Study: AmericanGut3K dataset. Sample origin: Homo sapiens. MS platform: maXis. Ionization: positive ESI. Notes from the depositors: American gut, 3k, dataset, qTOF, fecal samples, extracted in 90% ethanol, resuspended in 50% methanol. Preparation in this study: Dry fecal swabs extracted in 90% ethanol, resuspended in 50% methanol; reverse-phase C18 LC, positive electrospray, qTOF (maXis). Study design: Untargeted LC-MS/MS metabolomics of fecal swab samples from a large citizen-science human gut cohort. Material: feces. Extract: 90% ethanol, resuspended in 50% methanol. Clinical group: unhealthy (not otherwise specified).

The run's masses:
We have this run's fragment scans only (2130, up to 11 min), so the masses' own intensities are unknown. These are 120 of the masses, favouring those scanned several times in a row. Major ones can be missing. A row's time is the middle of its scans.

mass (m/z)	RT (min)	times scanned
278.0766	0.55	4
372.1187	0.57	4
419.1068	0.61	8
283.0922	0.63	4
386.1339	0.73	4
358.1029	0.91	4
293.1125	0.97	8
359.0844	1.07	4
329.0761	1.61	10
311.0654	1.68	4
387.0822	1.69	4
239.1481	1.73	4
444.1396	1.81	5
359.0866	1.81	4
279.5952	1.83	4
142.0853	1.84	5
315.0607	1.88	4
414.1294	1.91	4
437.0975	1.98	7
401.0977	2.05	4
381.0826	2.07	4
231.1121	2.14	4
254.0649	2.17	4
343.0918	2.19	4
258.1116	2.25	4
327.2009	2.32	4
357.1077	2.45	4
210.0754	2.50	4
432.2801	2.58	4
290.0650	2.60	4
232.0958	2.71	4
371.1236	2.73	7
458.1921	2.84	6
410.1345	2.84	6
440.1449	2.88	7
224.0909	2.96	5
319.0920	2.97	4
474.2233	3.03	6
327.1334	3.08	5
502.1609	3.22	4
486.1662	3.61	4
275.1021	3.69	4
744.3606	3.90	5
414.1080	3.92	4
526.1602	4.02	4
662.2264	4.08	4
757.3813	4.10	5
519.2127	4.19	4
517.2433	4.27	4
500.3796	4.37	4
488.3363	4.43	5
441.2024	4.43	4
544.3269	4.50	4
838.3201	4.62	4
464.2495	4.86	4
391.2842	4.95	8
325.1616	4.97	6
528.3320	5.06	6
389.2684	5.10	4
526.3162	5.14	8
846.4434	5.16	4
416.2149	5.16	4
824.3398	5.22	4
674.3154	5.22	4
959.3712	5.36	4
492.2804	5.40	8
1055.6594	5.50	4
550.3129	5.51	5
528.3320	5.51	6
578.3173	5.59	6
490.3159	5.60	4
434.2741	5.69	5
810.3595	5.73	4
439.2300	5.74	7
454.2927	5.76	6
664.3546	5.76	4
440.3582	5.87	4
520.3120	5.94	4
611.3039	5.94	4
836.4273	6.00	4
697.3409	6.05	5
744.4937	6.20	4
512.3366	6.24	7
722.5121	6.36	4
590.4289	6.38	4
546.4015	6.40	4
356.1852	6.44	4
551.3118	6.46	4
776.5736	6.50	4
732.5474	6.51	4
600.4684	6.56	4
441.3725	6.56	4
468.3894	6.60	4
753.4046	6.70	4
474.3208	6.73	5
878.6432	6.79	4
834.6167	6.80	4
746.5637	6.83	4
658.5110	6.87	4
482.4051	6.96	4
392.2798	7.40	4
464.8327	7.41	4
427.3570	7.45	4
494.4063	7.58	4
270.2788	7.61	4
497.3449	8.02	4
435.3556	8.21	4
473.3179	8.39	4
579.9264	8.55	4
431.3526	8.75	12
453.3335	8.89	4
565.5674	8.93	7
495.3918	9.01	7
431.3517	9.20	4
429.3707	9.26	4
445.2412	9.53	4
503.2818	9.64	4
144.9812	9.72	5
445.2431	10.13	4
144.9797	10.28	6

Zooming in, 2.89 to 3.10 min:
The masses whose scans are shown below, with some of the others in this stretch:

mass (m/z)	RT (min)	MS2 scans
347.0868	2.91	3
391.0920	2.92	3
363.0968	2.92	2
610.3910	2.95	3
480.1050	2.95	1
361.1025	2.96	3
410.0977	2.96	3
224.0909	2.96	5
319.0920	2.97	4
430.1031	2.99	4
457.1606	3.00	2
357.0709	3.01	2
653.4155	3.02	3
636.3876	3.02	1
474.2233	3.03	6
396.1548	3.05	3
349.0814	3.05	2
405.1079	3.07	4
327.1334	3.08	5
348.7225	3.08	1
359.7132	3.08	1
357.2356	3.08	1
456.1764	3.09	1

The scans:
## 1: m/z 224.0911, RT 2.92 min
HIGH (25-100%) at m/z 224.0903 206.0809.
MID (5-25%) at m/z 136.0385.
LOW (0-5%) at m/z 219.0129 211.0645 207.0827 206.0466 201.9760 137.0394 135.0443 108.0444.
Likely formula C11H13NO4 ([M+H]+, ion C11H14NO4+). This scan alone may not settle the call. (p = 0.85).
Chance of each structure for C11H13NO4 [M+H]+: 5-(butanoylamino)-2-hydroxybenzoic acid, CCCC(=O)Nc1ccc(O)c(C(=O)O)c1: 0.20; 2-hydroxy-5-(2-methylpropanoylamino)benzoic acid, CC(C)C(=O)Nc1ccc(O)c(C(=O)O)c1: 0.04; other: 0.76
Peak formulas, by exact mass: m/z 224.0903 precursor; m/z 206.0809 C11H12NO3+; m/z 136.0385 C7H6NO2+; m/z 108.0444 C6H6NO+

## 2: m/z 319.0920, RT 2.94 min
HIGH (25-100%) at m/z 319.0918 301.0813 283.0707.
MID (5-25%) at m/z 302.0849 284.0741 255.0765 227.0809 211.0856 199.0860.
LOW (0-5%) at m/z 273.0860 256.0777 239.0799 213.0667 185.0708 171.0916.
Likely formula C15H14N2O6 ([M+H]+, ion C15H15N2O6+). (p = 0.98).
Peak formulas, by exact mass: m/z 319.0918 precursor; m/z 301.0813 C15H13N2O5+; m/z 283.0707 C15H11N2O4+; m/z 273.0860 C14H13N2O4+; m/z 255.0765 C14H11N2O3+; m/z 239.0799 C14H11N2O2+; m/z 227.0809 C13H11N2O2+; m/z 211.0856 C13H11N2O+; m/z 199.0860 C12H11N2O+; m/z 171.0916 C11H11N2+

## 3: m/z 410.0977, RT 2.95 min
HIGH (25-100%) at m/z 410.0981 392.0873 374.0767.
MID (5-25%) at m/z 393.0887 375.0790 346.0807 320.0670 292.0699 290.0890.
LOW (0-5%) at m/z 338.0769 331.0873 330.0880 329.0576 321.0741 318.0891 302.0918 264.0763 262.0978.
Likely formula C20H15N3O7 ([M+H]+, ion C20H16N3O7+). (p = 0.95).
Peak formulas, by exact mass: m/z 410.0981 precursor; m/z 392.0873 C20H14N3O6+; m/z 374.0767 C20H12N3O5+; m/z 346.0807 C19H12N3O4+; m/z 330.0880 C19H12N3O3+; m/z 320.0670 C17H10N3O4+; m/z 302.0918 C18H12N3O2+; m/z 292.0699 C16H10N3O3+; m/z 264.0763 C15H10N3O2+; m/z 262.0978 C16H12N3O+

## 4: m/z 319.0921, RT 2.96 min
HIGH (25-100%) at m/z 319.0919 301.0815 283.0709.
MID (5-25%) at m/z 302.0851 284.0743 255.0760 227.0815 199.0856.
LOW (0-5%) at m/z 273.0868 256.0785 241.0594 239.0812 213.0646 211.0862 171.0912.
Likely formula C15H14N2O6 ([M+H]+, ion C15H15N2O6+). (p = 0.98).
Peak formulas, by exact mass: m/z 319.0919 precursor; m/z 301.0815 C15H13N2O5+; m/z 283.0709 C15H11N2O4+; m/z 273.0868 C14H13N2O4+; m/z 255.0760 C14H11N2O3+; m/z 239.0812 C14H11N2O2+; m/z 227.0815 C13H11N2O2+; m/z 213.0646 C12H9N2O2+; m/z 211.0862 C13H11N2O+; m/z 199.0856 C12H11N2O+; m/z 171.0912 C11H11N2+

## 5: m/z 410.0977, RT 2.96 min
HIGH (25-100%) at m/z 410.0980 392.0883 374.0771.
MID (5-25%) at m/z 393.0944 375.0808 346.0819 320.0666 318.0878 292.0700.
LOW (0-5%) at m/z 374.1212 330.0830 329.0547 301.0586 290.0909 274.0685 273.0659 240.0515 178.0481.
Likely formula C20H15N3O7 ([M+H]+, ion C20H16N3O7+). (p = 0.96).
Peak formulas, by exact mass: m/z 410.0980 precursor; m/z 392.0883 C20H14N3O6+; m/z 374.0771 C20H12N3O5+; m/z 346.0819 C19H12N3O4+; m/z 320.0666 C17H10N3O4+; m/z 318.0878 C18H12N3O3+; m/z 292.0700 C16H10N3O3+; m/z 290.0909 C17H12N3O2+; m/z 273.0659 C17H9N2O2+

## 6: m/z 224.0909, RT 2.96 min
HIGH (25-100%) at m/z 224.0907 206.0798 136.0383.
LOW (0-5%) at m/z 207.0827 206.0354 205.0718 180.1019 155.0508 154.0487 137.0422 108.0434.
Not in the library, but it fragments like N-Acetyl Mesalazine (CC(=O)Nc1ccc(O)c(C(=O)O)c1) offset by +28.0313 = +C2H4. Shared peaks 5, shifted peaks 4. Likely C11H13NO4, observed as [M+H]+.
Peak formulas, by exact mass: m/z 224.0907 precursor; m/z 206.0798 C11H12NO3+; m/z 180.1019 C10H14NO2+; m/z 154.0487 C7H8NO3+; m/z 136.0383 C7H6NO2+; m/z 108.0434 C6H6NO+

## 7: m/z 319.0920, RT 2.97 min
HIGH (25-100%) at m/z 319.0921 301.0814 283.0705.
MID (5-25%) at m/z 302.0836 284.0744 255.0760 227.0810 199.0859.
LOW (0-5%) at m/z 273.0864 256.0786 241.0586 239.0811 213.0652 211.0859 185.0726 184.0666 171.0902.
Likely formula C15H14N2O6 ([M+H]+, ion C15H15N2O6+). (p = 0.98).
Peak formulas, by exact mass: m/z 319.0921 precursor; m/z 301.0814 C15H13N2O5+; m/z 283.0705 C15H11N2O4+; m/z 273.0864 C14H13N2O4+; m/z 255.0760 C14H11N2O3+; m/z 239.0811 C14H11N2O2+; m/z 227.0810 C13H11N2O2+; m/z 213.0652 C12H9N2O2+; m/z 211.0859 C13H11N2O+; m/z 199.0859 C12H11N2O+

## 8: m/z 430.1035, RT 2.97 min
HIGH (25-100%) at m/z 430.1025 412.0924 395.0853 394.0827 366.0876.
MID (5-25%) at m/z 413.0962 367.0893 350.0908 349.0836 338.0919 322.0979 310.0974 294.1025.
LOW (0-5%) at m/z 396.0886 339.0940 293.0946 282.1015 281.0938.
Likely formula C23H15N3O6 ([M+H]+, ion C23H16N3O6+). (p = 0.94).
Peak formulas, by exact mass: m/z 430.1025 precursor; m/z 412.0924 C23H14N3O5+; m/z 394.0827 C23H12N3O4+; m/z 366.0876 C22H12N3O3+; m/z 350.0908 C22H12N3O2+; m/z 338.0919 C21H12N3O2+; m/z 322.0979 C21H12N3O+; m/z 310.0974 C20H12N3O+; m/z 294.1025 C20H12N3+; m/z 293.0946 C22H13O+

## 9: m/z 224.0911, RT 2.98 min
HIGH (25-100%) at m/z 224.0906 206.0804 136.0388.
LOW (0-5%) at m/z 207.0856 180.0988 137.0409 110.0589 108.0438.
Likely formula C11H13NO4 ([M+H]+, ion C11H14NO4+). (p = 0.98). Class: Benzene and substituted derivatives.
Chance of each structure for C11H13NO4 [M+H]+: 5-(butanoylamino)-2-hydroxybenzoic acid, CCCC(=O)Nc1ccc(O)c(C(=O)O)c1: 0.47; 2-hydroxy-5-(2-methylpropanoylamino)benzoic acid, CC(C)C(=O)Nc1ccc(O)c(C(=O)O)c1: 0.07; other: 0.46
Peak formulas, by exact mass: m/z 224.0906 precursor; m/z 206.0804 C11H12NO3+; m/z 136.0388 C7H6NO2+; m/z 110.0589 C6H8NO+; m/z 108.0438 C6H6NO+

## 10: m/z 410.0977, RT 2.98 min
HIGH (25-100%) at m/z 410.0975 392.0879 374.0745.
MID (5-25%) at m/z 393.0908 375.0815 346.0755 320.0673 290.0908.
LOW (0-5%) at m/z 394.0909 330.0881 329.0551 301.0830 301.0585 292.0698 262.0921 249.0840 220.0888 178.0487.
Likely formula C20H15N3O7 ([M+H]+, ion C20H16N3O7+). (p = 0.94).
Peak formulas, by exact mass: m/z 410.0975 precursor; m/z 392.0879 C20H14N3O6+; m/z 374.0745 C20H12N3O5+; m/z 330.0881 C19H12N3O3+; m/z 301.0830 C15H13N2O5+; m/z 292.0698 C16H10N3O3+; m/z 290.0908 C17H12N3O2+; m/z 178.0487 C9H8NO3+

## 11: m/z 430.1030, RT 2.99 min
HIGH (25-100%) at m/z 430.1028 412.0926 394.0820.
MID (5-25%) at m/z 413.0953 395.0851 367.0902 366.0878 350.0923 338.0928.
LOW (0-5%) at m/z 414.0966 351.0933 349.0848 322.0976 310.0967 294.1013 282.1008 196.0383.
Likely formula C23H15N3O6 ([M+H]+, ion C23H16N3O6+). (p = 0.94).
Peak formulas, by exact mass: m/z 430.1028 precursor; m/z 412.0926 C23H14N3O5+; m/z 394.0820 C23H12N3O4+; m/z 366.0878 C22H12N3O3+; m/z 350.0923 C22H12N3O2+; m/z 338.0928 C21H12N3O2+; m/z 310.0967 C20H12N3O+

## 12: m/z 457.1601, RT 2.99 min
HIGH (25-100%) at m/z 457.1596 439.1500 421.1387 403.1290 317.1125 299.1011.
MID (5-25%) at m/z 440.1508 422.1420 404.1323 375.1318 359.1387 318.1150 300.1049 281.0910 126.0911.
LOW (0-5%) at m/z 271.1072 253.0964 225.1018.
Ion formula probably C23H25N2O8+. (p = 0.66).
Peak formulas, by exact mass: m/z 457.1596 precursor; m/z 439.1500 C23H23N2O7+; m/z 421.1387 C23H21N2O6+; m/z 403.1290 C23H19N2O5+; m/z 375.1318 C22H19N2O4+; m/z 359.1387 C22H19N2O3+; m/z 317.1125 C16H17N2O5+; m/z 299.1011 C16H15N2O4+; m/z 281.0910 C16H13N2O3+; m/z 271.1072 C15H15N2O3+; m/z 253.0964 C15H13N2O2+; m/z 225.1018 C14H13N2O+; m/z 126.0911 C7H12NO+

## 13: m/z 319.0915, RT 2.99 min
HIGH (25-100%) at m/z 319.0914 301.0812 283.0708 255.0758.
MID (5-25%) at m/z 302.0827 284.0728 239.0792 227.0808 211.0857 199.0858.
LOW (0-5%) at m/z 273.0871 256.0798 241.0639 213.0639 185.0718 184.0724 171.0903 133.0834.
Likely formula C15H14N2O6 ([M+H]+, ion C15H15N2O6+). (p = 0.98).
Peak formulas, by exact mass: m/z 319.0914 precursor; m/z 301.0812 C15H13N2O5+; m/z 283.0708 C15H11N2O4+; m/z 273.0871 C14H13N2O4+; m/z 255.0758 C14H11N2O3+; m/z 227.0808 C13H11N2O2+; m/z 211.0857 C13H11N2O+; m/z 199.0858 C12H11N2O+; m/z 171.0903 C11H11N2+

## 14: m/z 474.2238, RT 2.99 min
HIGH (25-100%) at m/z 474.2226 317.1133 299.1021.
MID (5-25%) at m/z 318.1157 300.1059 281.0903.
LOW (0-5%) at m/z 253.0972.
The ion is C24H32N3O7+. (p = 0.96).
Peak formulas, by exact mass: m/z 474.2226 precursor; m/z 317.1133 C16H17N2O5+; m/z 299.1021 C16H15N2O4+; m/z 281.0903 C16H13N2O3+

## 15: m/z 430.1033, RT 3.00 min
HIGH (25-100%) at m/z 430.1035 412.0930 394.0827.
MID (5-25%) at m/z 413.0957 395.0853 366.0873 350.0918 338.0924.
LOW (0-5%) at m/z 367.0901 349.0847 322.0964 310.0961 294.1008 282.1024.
Likely formula C23H15N3O6 ([M+H]+, ion C23H16N3O6+). (p = 0.94).
Peak formulas, by exact mass: m/z 430.1035 precursor; m/z 412.0930 C23H14N3O5+; m/z 394.0827 C23H12N3O4+; m/z 366.0873 C22H12N3O3+; m/z 350.0918 C22H12N3O2+; m/z 338.0924 C21H12N3O2+; m/z 310.0961 C20H12N3O+

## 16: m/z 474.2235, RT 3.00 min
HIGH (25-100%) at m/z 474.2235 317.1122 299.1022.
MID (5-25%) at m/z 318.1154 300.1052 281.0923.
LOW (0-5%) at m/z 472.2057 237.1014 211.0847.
The ion is C24H32N3O7+. (p = 0.96).
Peak formulas, by exact mass: m/z 474.2235 precursor; m/z 317.1122 C16H17N2O5+; m/z 299.1022 C16H15N2O4+; m/z 281.0923 C16H13N2O3+; m/z 237.1014 C15H13N2O+

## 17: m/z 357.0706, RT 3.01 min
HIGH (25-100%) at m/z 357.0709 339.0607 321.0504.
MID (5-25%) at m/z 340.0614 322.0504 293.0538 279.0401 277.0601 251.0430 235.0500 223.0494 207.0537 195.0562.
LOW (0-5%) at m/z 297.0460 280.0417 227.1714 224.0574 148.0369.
Likely formula C17H12N2O7 ([M+H]+, ion C17H13N2O7+). (p = 0.96).
Peak formulas, by exact mass: m/z 357.0709 precursor; m/z 339.0607 C17H11N2O6+; m/z 321.0504 C17H9N2O5+; m/z 293.0538 C16H9N2O4+; m/z 277.0601 C16H9N2O3+; m/z 223.0494 C13H7N2O2+; m/z 207.0537 C13H7N2O+

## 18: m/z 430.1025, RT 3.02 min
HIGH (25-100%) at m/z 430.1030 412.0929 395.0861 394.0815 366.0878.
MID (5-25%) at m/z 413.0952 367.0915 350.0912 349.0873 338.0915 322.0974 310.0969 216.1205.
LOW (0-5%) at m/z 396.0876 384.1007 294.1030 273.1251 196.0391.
Likely formula C23H15N3O6 ([M+H]+, ion C23H16N3O6+). (p = 0.94).
Peak formulas, by exact mass: m/z 430.1030 precursor; m/z 412.0929 C23H14N3O5+; m/z 394.0815 C23H12N3O4+; m/z 366.0878 C22H12N3O3+; m/z 350.0912 C22H12N3O2+; m/z 338.0915 C21H12N3O2+; m/z 322.0974 C21H12N3O+; m/z 310.0969 C20H12N3O+; m/z 294.1030 C20H12N3+

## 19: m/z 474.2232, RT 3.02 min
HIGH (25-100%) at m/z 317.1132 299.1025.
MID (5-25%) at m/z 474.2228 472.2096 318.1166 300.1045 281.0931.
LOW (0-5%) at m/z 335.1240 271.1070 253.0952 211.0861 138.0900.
The ion is C24H32N3O7+. (p = 0.96).
Peak formulas, by exact mass: m/z 474.2228 precursor; m/z 317.1132 C16H17N2O5+; m/z 299.1025 C16H15N2O4+; m/z 281.0931 C16H13N2O3+; m/z 271.1070 C15H15N2O3+; m/z 253.0952 C15H13N2O2+

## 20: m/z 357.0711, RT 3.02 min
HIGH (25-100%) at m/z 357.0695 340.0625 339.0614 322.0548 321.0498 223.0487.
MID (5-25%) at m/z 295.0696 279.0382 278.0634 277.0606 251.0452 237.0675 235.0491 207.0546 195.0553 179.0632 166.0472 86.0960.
Likely formula C17H12N2O7 ([M+H]+, ion C17H13N2O7+). (p = 0.95).
Peak formulas, by exact mass: m/z 357.0695 precursor; m/z 339.0614 C17H11N2O6+; m/z 321.0498 C17H9N2O5+; m/z 295.0696 C16H11N2O4+; m/z 277.0606 C16H9N2O3+; m/z 223.0487 C13H7N2O2+; m/z 207.0546 C13H7N2O+; m/z 195.0553 C12H7N2O+

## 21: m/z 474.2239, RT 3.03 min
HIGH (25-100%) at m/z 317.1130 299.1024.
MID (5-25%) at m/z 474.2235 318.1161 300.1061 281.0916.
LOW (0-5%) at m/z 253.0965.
The ion is C24H32N3O7+. (p = 0.96).
Peak formulas, by exact mass: m/z 474.2235 precursor; m/z 317.1130 C16H17N2O5+; m/z 299.1024 C16H15N2O4+; m/z 281.0916 C16H13N2O3+; m/z 253.0965 C15H13N2O2+

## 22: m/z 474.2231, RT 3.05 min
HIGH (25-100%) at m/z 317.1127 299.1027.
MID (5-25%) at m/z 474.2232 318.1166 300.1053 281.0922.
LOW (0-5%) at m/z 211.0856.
The ion is C24H32N3O7+. (p = 0.96).
Peak formulas, by exact mass: m/z 474.2232 precursor; m/z 317.1127 C16H17N2O5+; m/z 299.1027 C16H15N2O4+; m/z 281.0922 C16H13N2O3+

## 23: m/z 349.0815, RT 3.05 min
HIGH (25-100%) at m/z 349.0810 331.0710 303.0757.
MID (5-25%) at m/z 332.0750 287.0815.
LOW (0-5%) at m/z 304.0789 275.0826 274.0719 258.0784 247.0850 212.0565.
Likely formula C19H12N2O5 ([M+H]+, ion C19H13N2O5+). (p = 0.87).
Peak formulas, by exact mass: m/z 349.0810 precursor; m/z 331.0710 C19H11N2O4+; m/z 303.0757 C18H11N2O3+; m/z 287.0815 C18H11N2O2+; m/z 247.0850 C16H11N2O+

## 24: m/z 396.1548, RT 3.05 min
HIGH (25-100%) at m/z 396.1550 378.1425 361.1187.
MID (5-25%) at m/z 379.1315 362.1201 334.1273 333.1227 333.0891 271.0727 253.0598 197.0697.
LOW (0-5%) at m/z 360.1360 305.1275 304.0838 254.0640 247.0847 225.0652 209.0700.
Likely formula C21H21N3O5 ([M+H]+, ion C21H22N3O5+). (p = 0.83).
Peak formulas, by exact mass: m/z 396.1550 precursor; m/z 378.1425 C21H20N3O4+; m/z 361.1187 C21H17N2O4+; m/z 333.1227 C20H17N2O3+; m/z 305.1275 C19H17N2O2+; m/z 253.0598 C14H9N2O3+; m/z 247.0847 C16H11N2O+; m/z 225.0652 C13H9N2O2+; m/z 209.0700 C13H9N2O+; m/z 197.0697 C12H9N2O+

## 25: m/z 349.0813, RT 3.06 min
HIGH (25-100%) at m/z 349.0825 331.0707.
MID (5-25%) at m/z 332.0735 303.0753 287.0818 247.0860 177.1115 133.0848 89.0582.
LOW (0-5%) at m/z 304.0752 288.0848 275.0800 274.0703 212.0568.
Likely formula C19H12N2O5 ([M+H]+, ion C19H13N2O5+). (p = 0.86).
Peak formulas, by exact mass: m/z 349.0825 precursor; m/z 331.0707 C19H11N2O4+; m/z 303.0753 C18H11N2O3+; m/z 287.0818 C18H11N2O2+; m/z 275.0800 C17H11N2O2+; m/z 247.0860 C16H11N2O+

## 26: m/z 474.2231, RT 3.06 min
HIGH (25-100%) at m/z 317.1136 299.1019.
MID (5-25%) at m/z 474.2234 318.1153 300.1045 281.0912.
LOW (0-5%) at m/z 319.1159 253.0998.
The ion is C24H32N3O7+. (p = 0.96).
Peak formulas, by exact mass: m/z 474.2234 precursor; m/z 317.1136 C16H17N2O5+; m/z 299.1019 C16H15N2O4+; m/z 281.0912 C16H13N2O3+; m/z 253.0998 C20H13+

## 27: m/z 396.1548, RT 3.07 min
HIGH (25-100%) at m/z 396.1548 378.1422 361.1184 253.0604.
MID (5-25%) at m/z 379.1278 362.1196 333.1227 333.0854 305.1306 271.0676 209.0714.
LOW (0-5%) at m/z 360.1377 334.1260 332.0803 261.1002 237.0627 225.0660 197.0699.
Ion formula probably C21H22N3O5+. (p = 0.84).
Peak formulas, by exact mass: m/z 379.1278 C21H19N2O5+; m/z 378.1422 C21H20N3O4+; m/z 361.1184 C21H17N2O4+; m/z 333.1227 C20H17N2O3+; m/z 333.0854 C19H13N2O4+; m/z 261.1002 C17H13N2O+; m/z 253.0604 C14H9N2O3+; m/z 225.0660 C13H9N2O2+; m/z 209.0714 C13H9N2O+; m/z 197.0699 C12H9N2O+

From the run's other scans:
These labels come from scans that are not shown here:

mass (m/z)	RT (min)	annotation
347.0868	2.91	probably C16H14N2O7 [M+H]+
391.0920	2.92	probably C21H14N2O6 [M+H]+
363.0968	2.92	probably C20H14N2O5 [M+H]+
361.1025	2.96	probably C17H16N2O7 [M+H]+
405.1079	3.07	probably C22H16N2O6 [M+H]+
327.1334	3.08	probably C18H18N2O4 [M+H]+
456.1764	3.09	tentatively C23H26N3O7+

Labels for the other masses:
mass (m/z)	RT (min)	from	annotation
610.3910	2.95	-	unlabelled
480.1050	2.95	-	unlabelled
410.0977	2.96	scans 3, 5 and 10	probably C20H15N3O7 [M+H]+
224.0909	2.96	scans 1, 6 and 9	probably C11H13NO4 [M+H]+
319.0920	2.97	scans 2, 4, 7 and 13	probably C15H14N2O6 [M+H]+
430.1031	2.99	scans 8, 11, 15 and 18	probably C23H15N3O6 [M+H]+
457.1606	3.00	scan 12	tentatively C23H25N2O8+
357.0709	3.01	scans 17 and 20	probably C17H12N2O7 [M+H]+
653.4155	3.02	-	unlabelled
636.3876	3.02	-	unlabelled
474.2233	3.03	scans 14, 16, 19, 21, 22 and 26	C24H32N3O7+
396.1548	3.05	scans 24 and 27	probably C21H21N3O5 [M+H]+
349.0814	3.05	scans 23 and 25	probably C19H12N2O5 [M+H]+
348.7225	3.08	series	likely a PEG-type polymer or detergent, one of a series with steps of C2H4O
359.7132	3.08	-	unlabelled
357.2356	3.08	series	likely a PEG-type polymer or detergent, one of a series with steps of C2H4O